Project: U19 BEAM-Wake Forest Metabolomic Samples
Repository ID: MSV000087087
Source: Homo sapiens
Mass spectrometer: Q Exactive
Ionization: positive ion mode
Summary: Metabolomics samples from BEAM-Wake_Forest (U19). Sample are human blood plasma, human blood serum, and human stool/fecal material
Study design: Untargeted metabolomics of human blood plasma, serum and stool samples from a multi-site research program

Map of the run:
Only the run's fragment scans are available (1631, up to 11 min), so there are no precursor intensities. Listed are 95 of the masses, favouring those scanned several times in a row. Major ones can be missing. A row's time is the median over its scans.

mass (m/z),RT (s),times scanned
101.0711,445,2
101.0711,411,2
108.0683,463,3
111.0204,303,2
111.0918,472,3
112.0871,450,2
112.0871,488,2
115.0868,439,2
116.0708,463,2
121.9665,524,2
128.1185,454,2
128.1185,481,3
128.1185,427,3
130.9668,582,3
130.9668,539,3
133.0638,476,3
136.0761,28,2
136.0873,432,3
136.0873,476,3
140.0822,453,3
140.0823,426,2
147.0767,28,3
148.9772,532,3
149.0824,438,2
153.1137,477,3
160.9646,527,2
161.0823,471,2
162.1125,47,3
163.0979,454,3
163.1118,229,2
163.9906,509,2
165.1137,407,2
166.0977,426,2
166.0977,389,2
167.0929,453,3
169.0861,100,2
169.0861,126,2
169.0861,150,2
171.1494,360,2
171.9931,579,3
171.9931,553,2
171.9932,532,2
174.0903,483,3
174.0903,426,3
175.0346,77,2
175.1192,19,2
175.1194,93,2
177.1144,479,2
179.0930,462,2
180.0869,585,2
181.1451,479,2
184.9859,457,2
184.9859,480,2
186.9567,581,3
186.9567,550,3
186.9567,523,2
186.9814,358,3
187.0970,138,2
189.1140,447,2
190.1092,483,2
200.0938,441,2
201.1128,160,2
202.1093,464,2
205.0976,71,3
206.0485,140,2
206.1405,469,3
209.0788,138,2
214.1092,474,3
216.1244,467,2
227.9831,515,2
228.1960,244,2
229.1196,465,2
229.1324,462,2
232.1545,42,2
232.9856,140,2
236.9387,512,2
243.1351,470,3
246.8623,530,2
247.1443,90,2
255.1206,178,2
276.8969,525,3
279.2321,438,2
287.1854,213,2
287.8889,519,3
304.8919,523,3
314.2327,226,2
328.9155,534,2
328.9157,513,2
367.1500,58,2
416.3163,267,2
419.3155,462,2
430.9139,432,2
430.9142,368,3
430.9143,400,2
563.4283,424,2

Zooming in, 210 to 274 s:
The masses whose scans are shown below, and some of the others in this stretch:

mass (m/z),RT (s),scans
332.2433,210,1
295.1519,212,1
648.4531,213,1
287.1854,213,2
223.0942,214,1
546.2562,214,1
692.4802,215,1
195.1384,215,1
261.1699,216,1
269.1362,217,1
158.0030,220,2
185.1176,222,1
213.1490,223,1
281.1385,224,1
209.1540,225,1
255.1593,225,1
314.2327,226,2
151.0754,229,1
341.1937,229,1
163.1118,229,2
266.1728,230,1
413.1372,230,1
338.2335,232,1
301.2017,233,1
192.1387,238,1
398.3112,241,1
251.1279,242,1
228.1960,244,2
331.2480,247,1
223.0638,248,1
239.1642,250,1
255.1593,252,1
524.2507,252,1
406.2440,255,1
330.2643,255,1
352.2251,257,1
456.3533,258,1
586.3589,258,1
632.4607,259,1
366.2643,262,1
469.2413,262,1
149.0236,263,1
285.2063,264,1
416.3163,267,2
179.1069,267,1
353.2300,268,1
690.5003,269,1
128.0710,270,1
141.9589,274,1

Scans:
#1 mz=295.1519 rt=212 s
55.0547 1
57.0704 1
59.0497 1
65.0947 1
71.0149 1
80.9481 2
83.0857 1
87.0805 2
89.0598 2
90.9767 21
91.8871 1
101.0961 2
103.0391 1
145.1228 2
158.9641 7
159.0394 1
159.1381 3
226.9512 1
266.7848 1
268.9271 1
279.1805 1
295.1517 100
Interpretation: Composition C14H24NaO5+; not identified further. This ion alone may not settle the call.

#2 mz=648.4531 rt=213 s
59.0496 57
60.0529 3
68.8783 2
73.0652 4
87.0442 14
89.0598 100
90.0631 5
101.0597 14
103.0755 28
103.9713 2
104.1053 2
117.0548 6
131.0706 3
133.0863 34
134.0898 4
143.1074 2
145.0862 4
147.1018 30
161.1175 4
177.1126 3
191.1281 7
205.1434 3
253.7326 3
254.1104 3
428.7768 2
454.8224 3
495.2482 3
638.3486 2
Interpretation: C30H66NO13+; most likely C30H62O13 as [M+NH4]+. No structure assigned. Confidence 0.85. Class: Organooxygen compounds.
Peak assignments:
- 59.0496 C3H7O+
- 87.0442 C4H7O2+
- 89.0598 C4H9O2+
- 101.0597 C5H9O2+
- 103.0755 C5H11O2+
- 117.0548 C5H9O3+
- 133.0863 C6H13O3+
- 147.1018 C7H15O3+
- 191.1281 C9H19O4+

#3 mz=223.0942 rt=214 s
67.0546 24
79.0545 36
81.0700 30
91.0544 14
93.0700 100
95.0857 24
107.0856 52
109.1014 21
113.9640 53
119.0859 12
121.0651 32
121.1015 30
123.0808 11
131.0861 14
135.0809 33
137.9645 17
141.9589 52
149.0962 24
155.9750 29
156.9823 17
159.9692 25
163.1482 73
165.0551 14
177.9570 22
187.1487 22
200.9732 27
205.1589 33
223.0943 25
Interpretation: Composition C10H16NaO4+; not identified further. This ion alone may not settle the call. Confidence 0.97.
Peak assignments:
- 67.0546 C5H7+
- 79.0545 C6H7+
- 81.0700 C6H9+
- 91.0544 C7H7+
- 93.0700 C7H9+
- 95.0857 C7H11+
- 107.0856 C8H11+
- 109.1014 C8H13+
- 119.0859 C9H11+
- 121.0651 C8H9O+
- 121.1015 C9H13+
- 123.0808 C8H11O+
- 131.0861 C10H11+
- 135.0809 C9H11O+
- 149.0962 C10H13O+
- 223.0943 C10H16NaO4+ (precursor)

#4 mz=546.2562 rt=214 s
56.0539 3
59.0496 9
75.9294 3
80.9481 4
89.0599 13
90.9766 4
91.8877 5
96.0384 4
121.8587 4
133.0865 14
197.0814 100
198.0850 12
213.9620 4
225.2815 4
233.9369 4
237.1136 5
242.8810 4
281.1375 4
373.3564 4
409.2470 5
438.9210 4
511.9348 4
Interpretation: Small ions: 133.0865 C6H13O3+, 89.0599 C4H9O2+, 59.0496 C3H7O+.

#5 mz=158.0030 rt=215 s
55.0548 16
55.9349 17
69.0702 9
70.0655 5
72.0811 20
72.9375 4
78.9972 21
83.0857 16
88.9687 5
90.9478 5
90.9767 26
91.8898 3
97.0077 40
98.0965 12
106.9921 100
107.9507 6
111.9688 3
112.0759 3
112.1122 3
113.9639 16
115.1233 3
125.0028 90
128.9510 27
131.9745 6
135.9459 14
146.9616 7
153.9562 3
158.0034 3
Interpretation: No annotation.

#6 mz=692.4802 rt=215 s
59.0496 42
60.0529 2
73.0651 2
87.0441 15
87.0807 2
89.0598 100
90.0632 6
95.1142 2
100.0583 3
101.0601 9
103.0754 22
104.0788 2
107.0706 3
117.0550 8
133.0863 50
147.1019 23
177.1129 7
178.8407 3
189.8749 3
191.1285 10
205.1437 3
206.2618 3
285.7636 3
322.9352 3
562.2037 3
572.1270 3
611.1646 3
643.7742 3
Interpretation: C32H70NO14+; most likely C32H66O14 as [M+NH4]+. No structure assigned. Confidence 0.72. Class: Organooxygen compounds.
Peak assignments:
- 59.0496 C3H7O+
- 87.0441 C4H7O2+
- 89.0598 C4H9O2+
- 101.0601 C5H9O2+
- 103.0754 C5H11O2+
- 117.0550 C5H9O3+
- 133.0863 C6H13O3+
- 147.1019 C7H15O3+
- 177.1129 C8H17O4+
- 191.1285 C9H19O4+

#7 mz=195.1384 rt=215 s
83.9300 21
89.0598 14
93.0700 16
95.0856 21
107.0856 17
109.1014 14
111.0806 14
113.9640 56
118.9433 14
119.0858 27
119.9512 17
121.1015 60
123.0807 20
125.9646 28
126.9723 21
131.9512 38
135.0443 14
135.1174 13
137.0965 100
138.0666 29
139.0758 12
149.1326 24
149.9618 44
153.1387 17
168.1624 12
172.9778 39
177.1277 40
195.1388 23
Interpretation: C12H19O2+; most likely C12H18O2 as [M+H]+. No structure assigned.

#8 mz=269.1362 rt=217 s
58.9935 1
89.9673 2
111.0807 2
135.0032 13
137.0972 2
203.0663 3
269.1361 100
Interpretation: Composition C12H22NaO5+; not identified further. This ion alone may not settle the call.

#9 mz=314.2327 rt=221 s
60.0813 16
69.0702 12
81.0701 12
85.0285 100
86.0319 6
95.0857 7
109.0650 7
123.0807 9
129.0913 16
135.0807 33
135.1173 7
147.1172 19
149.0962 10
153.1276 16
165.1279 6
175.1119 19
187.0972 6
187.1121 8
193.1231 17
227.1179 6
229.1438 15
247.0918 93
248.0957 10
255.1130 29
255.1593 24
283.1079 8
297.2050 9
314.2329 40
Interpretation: Level 3: CAR 10:1 | C17H31NO4 | [M+H]+.
Peak assignments:
- 60.0813 C3H10N+
- 69.0702 C5H9+
- 81.0701 C6H9+
- 85.0285 C4H5O2+
- 95.0857 C7H11+
- 109.0650 C7H9O+
- 123.0807 C8H11O+
- 129.0913 C7H13O2+
- 135.0807 C9H11O+
- 135.1173 C10H15+
- 147.1172 C11H15+
- 149.0962 C10H13O+
- 153.1276 C10H17O+
- 165.1279 C11H17O+
- 187.0972 C9H15O4+
- 229.1438 C12H21O4+ (loss of C5H11N)
- 255.1593 C14H23O4+ (loss of C3H9N)
- 314.2329 C17H32NO4+ (precursor)

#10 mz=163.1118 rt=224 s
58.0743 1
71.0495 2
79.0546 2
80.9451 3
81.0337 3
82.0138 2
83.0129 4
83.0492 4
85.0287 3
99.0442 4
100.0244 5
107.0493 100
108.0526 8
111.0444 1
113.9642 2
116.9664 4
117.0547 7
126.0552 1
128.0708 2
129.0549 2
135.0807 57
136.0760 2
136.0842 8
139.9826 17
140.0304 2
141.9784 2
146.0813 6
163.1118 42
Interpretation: Composition C11H15O+; not identified further. Confidence 0.95.
Peak assignments:
- 107.0493 C7H7O+ (loss of C4H8)
- 135.0807 C9H11O+ (loss of C2H4)
- 163.1118 C11H15O+ (precursor)

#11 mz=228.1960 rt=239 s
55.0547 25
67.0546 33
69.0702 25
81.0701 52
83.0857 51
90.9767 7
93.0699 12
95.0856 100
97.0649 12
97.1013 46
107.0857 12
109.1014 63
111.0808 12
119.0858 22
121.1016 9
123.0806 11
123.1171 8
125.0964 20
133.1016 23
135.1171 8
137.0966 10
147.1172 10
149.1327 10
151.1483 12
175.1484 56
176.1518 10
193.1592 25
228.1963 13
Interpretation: Composition C13H26NO2+; not identified further. Confidence 1.00. Class: Fatty Acyls.
Peak assignments:
- 55.0547 C4H7+
- 67.0546 C5H7+
- 69.0702 C5H9+
- 81.0701 C6H9+
- 83.0857 C6H11+
- 93.0699 C7H9+
- 95.0856 C7H11+
- 97.0649 C6H9O+
- 97.1013 C7H13+
- 107.0857 C8H11+
- 109.1014 C8H13+
- 111.0808 C7H11O+
- 119.0858 C9H11+
- 121.1016 C9H13+
- 123.0806 C8H11O+
- 123.1171 C9H15+
- 125.0964 C8H13O+
- 133.1016 C10H13+
- 135.1171 C10H15+
- 147.1172 C11H15+
- 149.1327 C11H17+
- 151.1483 C11H19+ (loss of C2H7NO2)
- 175.1484 C13H19+ (loss of 2 H2O + NH3)
- 193.1592 C13H21O+ (loss of H2O + NH3)
- 228.1963 C13H26NO2+ (precursor)

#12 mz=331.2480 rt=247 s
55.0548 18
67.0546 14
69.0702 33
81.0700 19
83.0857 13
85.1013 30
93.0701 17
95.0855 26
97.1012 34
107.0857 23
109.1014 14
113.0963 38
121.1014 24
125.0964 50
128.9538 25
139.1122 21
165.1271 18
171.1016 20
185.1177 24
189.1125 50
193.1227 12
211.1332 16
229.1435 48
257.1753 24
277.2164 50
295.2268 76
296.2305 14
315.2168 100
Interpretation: C18H35O5+; most likely C18H34O5 as [M+H]+. No structure assigned. Confidence 0.94.
Peak assignments:
- 55.0548 C4H7+
- 67.0546 C5H7+
- 69.0702 C5H9+
- 81.0700 C6H9+
- 83.0857 C6H11+
- 85.1013 C6H13+
- 93.0701 C7H9+
- 95.0855 C7H11+
- 97.1012 C7H13+
- 107.0857 C8H11+
- 109.1014 C8H13+
- 113.0963 C7H13O+
- 121.1014 C9H13+
- 125.0964 C8H13O+
- 139.1122 C9H15O+
- 165.1271 C11H17O+
- 171.1016 C9H15O3+
- 185.1177 C10H17O3+
- 189.1125 C9H17O4+
- 229.1435 C12H21O4+
- 257.1753 C14H25O4+ (loss of C4H10O)
- 277.2164 C18H29O2+ (loss of 3 H2O)
- 295.2268 C18H31O3+ (loss of 2 H2O)
- 315.2168 C17H31O5+ (loss of CH4)

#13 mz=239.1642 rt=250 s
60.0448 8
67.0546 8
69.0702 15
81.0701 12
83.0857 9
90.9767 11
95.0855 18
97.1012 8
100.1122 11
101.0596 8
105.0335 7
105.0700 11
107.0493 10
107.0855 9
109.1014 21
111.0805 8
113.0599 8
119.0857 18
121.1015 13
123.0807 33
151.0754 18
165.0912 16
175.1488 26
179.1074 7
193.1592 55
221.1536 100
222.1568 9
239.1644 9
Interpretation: C14H23O3+; most likely C14H22O3 as [M+H]+. No structure assigned. Confidence 0.94.
Peak assignments:
- 67.0546 C5H7+
- 69.0702 C5H9+
- 81.0701 C6H9+
- 83.0857 C6H11+
- 95.0855 C7H11+
- 97.1012 C7H13+
- 101.0596 C5H9O2+
- 105.0335 C7H5O+
- 105.0700 C8H9+
- 107.0493 C7H7O+
- 107.0855 C8H11+
- 109.1014 C8H13+
- 111.0805 C7H11O+
- 113.0599 C6H9O2+
- 119.0857 C9H11+
- 121.1015 C9H13+
- 123.0807 C8H11O+
- 151.0754 C9H11O2+ (loss of C5H12O)
- 165.0912 C10H13O2+ (loss of C4H10O)
- 175.1488 C13H19+ (loss of CH2O2 + H2O)
- 179.1074 C11H15O2+ (loss of C3H8O)
- 193.1592 C13H21O+ (loss of CH2O2)
- 221.1536 C14H21O2+ (loss of H2O)
- 239.1644 C14H23O3+ (precursor)
Ranked candidates for C14H22O3 [M+H]+:
- 3,4-Dimethyl-5-pentyl-2-furanpropanoic acid, CCCCCc1oc(CCC(=O)O)c(C)c1C 23%
- not listed 77%

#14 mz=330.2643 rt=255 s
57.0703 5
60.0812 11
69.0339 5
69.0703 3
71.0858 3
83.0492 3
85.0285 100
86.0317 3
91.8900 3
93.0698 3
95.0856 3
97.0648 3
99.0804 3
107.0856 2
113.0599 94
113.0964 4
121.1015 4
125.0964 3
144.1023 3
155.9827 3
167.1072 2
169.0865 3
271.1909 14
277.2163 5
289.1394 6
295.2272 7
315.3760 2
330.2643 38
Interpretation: Level 3: CAR 11:0 | C18H35NO4 | [M+H]+.
Peak assignments:
- 57.0703 C4H9+
- 60.0812 C3H10N+
- 69.0339 C4H5O+
- 85.0285 C4H5O2+
- 113.0599 C6H9O2+
- 121.1015 C9H13+
- 271.1909 C15H27O4+ (loss of C3H9N)
- 277.2163 C18H29O2+ (loss of 2 H2O + NH3)
- 295.2272 C18H31O3+ (loss of H2O + NH3)
- 330.2643 C18H36NO4+ (precursor)

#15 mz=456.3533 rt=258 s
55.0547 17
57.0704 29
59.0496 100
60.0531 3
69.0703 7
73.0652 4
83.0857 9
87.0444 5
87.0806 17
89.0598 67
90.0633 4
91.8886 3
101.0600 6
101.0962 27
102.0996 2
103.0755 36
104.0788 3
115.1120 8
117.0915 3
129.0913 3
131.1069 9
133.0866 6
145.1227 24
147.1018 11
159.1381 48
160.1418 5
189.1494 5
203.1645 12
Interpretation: C22H50NO8+; most likely C22H46O8 as [M+NH4]+. No structure assigned. Confidence 0.97. Class: Organooxygen compounds.
Peak assignments:
- 55.0547 C4H7+
- 57.0704 C4H9+
- 59.0496 C3H7O+
- 69.0703 C5H9+
- 83.0857 C6H11+
- 87.0444 C4H7O2+
- 87.0806 C5H11O+
- 89.0598 C4H9O2+
- 101.0600 C5H9O2+
- 101.0962 C6H13O+
- 103.0755 C5H11O2+
- 115.1120 C7H15O+
- 131.1069 C7H15O2+
- 133.0866 C6H13O3+
- 145.1227 C8H17O2+
- 147.1018 C7H15O3+
- 159.1381 C9H19O2+
- 189.1494 C10H21O3+
- 203.1645 C11H23O3+

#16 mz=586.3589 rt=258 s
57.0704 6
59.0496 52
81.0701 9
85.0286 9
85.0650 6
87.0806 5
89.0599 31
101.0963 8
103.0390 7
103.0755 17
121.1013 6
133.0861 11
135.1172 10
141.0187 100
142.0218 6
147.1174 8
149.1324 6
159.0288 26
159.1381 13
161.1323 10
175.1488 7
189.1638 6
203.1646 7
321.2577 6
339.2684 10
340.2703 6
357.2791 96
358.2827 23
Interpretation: C30H52NO10+; most likely C30H48O10 as [M+NH4]+. No structure assigned. Confidence 0.97. Class: Steroids and steroid derivatives.
Peak assignments:
- 57.0704 C4H9+
- 59.0496 C3H7O+
- 81.0701 C6H9+
- 85.0286 C4H5O2+
- 85.0650 C5H9O+
- 87.0806 C5H11O+
- 89.0599 C4H9O2+
- 101.0963 C6H13O+
- 103.0390 C4H7O3+
- 103.0755 C5H11O2+
- 121.1013 C9H13+
- 133.0861 C6H13O3+
- 135.1172 C10H15+
- 141.0187 C6H5O4+
- 147.1174 C11H15+
- 149.1324 C11H17+
- 159.0288 C6H7O5+
- 159.1381 C9H19O2+
- 161.1323 C12H17+
- 175.1488 C13H19+
- 189.1638 C14H21+
- 203.1646 C11H23O3+
- 321.2577 C24H33+
- 357.2791 C24H37O2+
Ranked candidates for C30H48O10 [M+NH4]+:
- chenodeoxycholoyl-24-O-(beta-glucuronate), CC(CCC(=O)OC1OC(C(=O)O)C(O)C(O)C1O)C1CCC2C3C(O)CC4CC(O)CCC4(C)C3CCC12C 24%
- hyodeoxycholate 6-O-(beta-glucuronate), CC(CCC(=O)O)C1CCC2C3CC(OC4OC(C(=O)O)C(O)C(O)C4O)C4CC(O)CCC4(C)C3CCC12C 5%
- CC(CCC(=O)O)C1CCC2C3C(O)CC4CC(OC5OC(C(=O)O)C(O)C(O)C5O)CCC4(C)C3CCC12C 4%
- deoxycholoyl-24-O-(beta-glucuronate), CC(CCC(=O)OC1OC(C(=O)O)C(O)C(O)C1O)C1CCC2C3CCC4CC(O)CCC4(C)C3CC(O)C12C 4%
- hyodeoxycholoyl-24-O-(beta-glucuronate), CC(CCC(=O)OC1OC(C(=O)O)C(O)C(O)C1O)C1CCC2C3CC(O)C4CC(O)CCC4(C)C3CCC12C 3%
- not listed 60%

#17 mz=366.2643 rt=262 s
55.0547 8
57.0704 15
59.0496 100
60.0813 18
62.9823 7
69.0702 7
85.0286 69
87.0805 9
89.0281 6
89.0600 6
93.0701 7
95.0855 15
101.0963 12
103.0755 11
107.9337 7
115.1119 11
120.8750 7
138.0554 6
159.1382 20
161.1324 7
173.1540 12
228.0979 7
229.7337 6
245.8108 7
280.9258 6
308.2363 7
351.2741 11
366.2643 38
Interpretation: Composition C21H36NO4+; not identified further. Confidence 0.93.
Peak assignments:
- 55.0547 C4H7+
- 57.0704 C4H9+
- 59.0496 C3H7O+
- 60.0813 C3H10N+
- 69.0702 C5H9+
- 85.0286 C4H5O2+
- 87.0805 C5H11O+
- 93.0701 C7H9+
- 95.0855 C7H11+
- 101.0963 C6H13O+
- 103.0755 C5H11O2+
- 115.1119 C7H15O+
- 138.0554 C7H8NO2+
- 159.1382 C9H19O2+
- 161.1324 C12H17+
- 173.1540 C10H21O2+
- 366.2643 C21H36NO4+ (precursor)

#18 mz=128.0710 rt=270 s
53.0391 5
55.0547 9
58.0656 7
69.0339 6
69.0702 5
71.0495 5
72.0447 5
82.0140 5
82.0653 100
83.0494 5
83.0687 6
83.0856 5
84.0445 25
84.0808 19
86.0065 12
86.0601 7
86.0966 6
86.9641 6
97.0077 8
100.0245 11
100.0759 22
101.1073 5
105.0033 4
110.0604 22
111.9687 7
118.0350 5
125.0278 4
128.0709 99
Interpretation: Composition C6H10NO2+; not identified further. Confidence 1.00.
Peak assignments:
- 53.0391 C4H5+ (loss of C2H5NO2)
- 55.0547 C4H7+ (loss of C2H3NO2)
- 58.0656 C3H8N+ (loss of C3H2O2)
- 69.0339 C4H5O+ (loss of C2H5NO)
- 69.0702 C5H9+ (loss of CHNO2)
- 71.0495 C4H7O+ (loss of C2H3NO)
- 72.0447 C3H6NO+ (loss of C3H4O)
- 82.0653 C5H8N+ (loss of CH2O2)
- 83.0494 C5H7O+ (loss of CH3NO)
- 84.0445 C4H6NO+ (loss of C2H4O)
- 84.0808 C5H10N+ (loss of CO2)
- 86.0601 C4H8NO+ (loss of C2H2O)
- 100.0759 C5H10NO+ (loss of CO)
- 110.0604 C6H8NO+ (loss of H2O)
- 128.0709 C6H10NO2+ (precursor)
Ranked candidates for C6H11NO3 [M+H-H2O]+:
- Allysine, NC(CCCC=O)C(=O)O 9%
- 4-amino-5-oxohexanoic acid, CC(=O)C(N)CCC(=O)O 5%
- not listed 86%

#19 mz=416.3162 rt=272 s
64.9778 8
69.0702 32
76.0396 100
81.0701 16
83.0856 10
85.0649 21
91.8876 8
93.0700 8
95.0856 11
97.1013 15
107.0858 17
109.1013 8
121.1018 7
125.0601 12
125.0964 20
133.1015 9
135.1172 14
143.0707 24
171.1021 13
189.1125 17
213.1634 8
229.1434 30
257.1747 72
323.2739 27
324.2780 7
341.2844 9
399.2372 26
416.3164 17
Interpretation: Glycolithocholic acid, CC(CCC(=O)NCC(=O)O)C1CCC2C3CCC4CC(O)CCC4(C)C3CCC12C or a close isomer (C26H43NO4, [M+H-H2O]+). Confidence 0.96. Class: Steroids and steroid derivatives.
Peak assignments:
- 69.0702 C5H9+
- 76.0396 C2H6NO2+
- 81.0701 C6H9+
- 83.0856 C6H11+
- 85.0649 C5H9O+
- 93.0700 C7H9+
- 95.0856 C7H11+
- 97.1013 C7H13+
- 107.0858 C8H11+
- 109.1013 C8H13+
- 121.1018 C9H13+
- 125.0601 C7H9O2+
- 125.0964 C8H13O+
- 133.1015 C10H13+
- 135.1172 C10H15+
- 143.0707 C7H11O3+
- 171.1021 C9H15O3+
- 213.1634 C16H21+
- 323.2739 C24H35+ (loss of C2H7NO3)
- 341.2844 C24H37O+ (loss of C2H5NO2)
- 416.3164 C26H42NO3+ (precursor)
Ranked candidates:
- Glycolithocholic acid, CC(CCC(=O)NCC(=O)O)C1CCC2C3CCC4CC(O)CCC4(C)C3CCC12C as [M+H-H2O]+ 48%
- CC(CCC(=O)NCC(=O)O)C1CCC2C3CCC4CC=CCC4(C)C3CCC12C as [M+H]+ (in silico) 5%
- CC(CCC(=O)O)C1CCC2C3CCC4CC(OC(=O)CN)CCC4(C)C3CCC12C as [M+H-H2O]+ 3%
- not listed 44%

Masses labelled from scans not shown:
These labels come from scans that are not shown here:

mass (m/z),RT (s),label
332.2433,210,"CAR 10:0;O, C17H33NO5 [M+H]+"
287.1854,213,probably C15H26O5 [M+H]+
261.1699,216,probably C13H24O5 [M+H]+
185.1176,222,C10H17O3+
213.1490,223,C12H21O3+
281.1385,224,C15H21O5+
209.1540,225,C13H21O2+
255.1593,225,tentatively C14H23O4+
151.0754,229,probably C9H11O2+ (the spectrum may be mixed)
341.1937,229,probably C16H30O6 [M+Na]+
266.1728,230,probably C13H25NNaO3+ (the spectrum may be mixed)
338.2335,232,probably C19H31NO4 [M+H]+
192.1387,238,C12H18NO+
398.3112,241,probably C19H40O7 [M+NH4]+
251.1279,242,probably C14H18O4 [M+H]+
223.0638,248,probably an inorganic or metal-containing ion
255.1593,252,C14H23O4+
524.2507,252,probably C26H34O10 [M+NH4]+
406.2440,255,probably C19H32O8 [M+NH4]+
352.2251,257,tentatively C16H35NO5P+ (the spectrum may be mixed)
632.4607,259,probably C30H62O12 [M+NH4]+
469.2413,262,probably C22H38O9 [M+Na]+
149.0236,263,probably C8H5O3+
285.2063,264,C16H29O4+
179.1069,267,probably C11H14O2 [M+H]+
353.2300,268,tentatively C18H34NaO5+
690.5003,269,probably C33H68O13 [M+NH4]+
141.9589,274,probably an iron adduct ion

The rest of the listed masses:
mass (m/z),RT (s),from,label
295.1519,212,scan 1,probably C14H24NaO5+
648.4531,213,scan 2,"probably C30H62O13 [M+NH4]+, in a PEG-type series, so probably a contaminant"
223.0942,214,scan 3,probably C10H16NaO4+
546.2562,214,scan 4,unknown
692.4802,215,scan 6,"probably C32H66O14 [M+NH4]+, in a PEG-type series, so probably a contaminant"
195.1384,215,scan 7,probably C12H18O2 [M+H]+
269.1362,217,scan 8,probably C12H22NaO5+
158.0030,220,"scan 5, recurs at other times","unknown (perhaps background, or a peak's tail)"
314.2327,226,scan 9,"CAR 10:1, C17H31NO4 [M+H]+"
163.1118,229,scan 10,C11H15O+
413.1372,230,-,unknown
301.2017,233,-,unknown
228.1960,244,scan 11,C13H26NO2+
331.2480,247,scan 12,probably C18H34O5 [M+H]+
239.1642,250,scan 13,probably C14H22O3 [M+H]+
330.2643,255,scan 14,"CAR 11:0, C18H35NO4 [M+H]+"
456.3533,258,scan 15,probably C22H46O8 [M+NH4]+
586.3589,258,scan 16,probably C30H48O10 [M+NH4]+
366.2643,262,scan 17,C21H36NO4+
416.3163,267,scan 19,"Glycolithocholic acid or an isomer, C26H43NO4 [M+H-H2O]+"
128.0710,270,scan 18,C6H10NO2+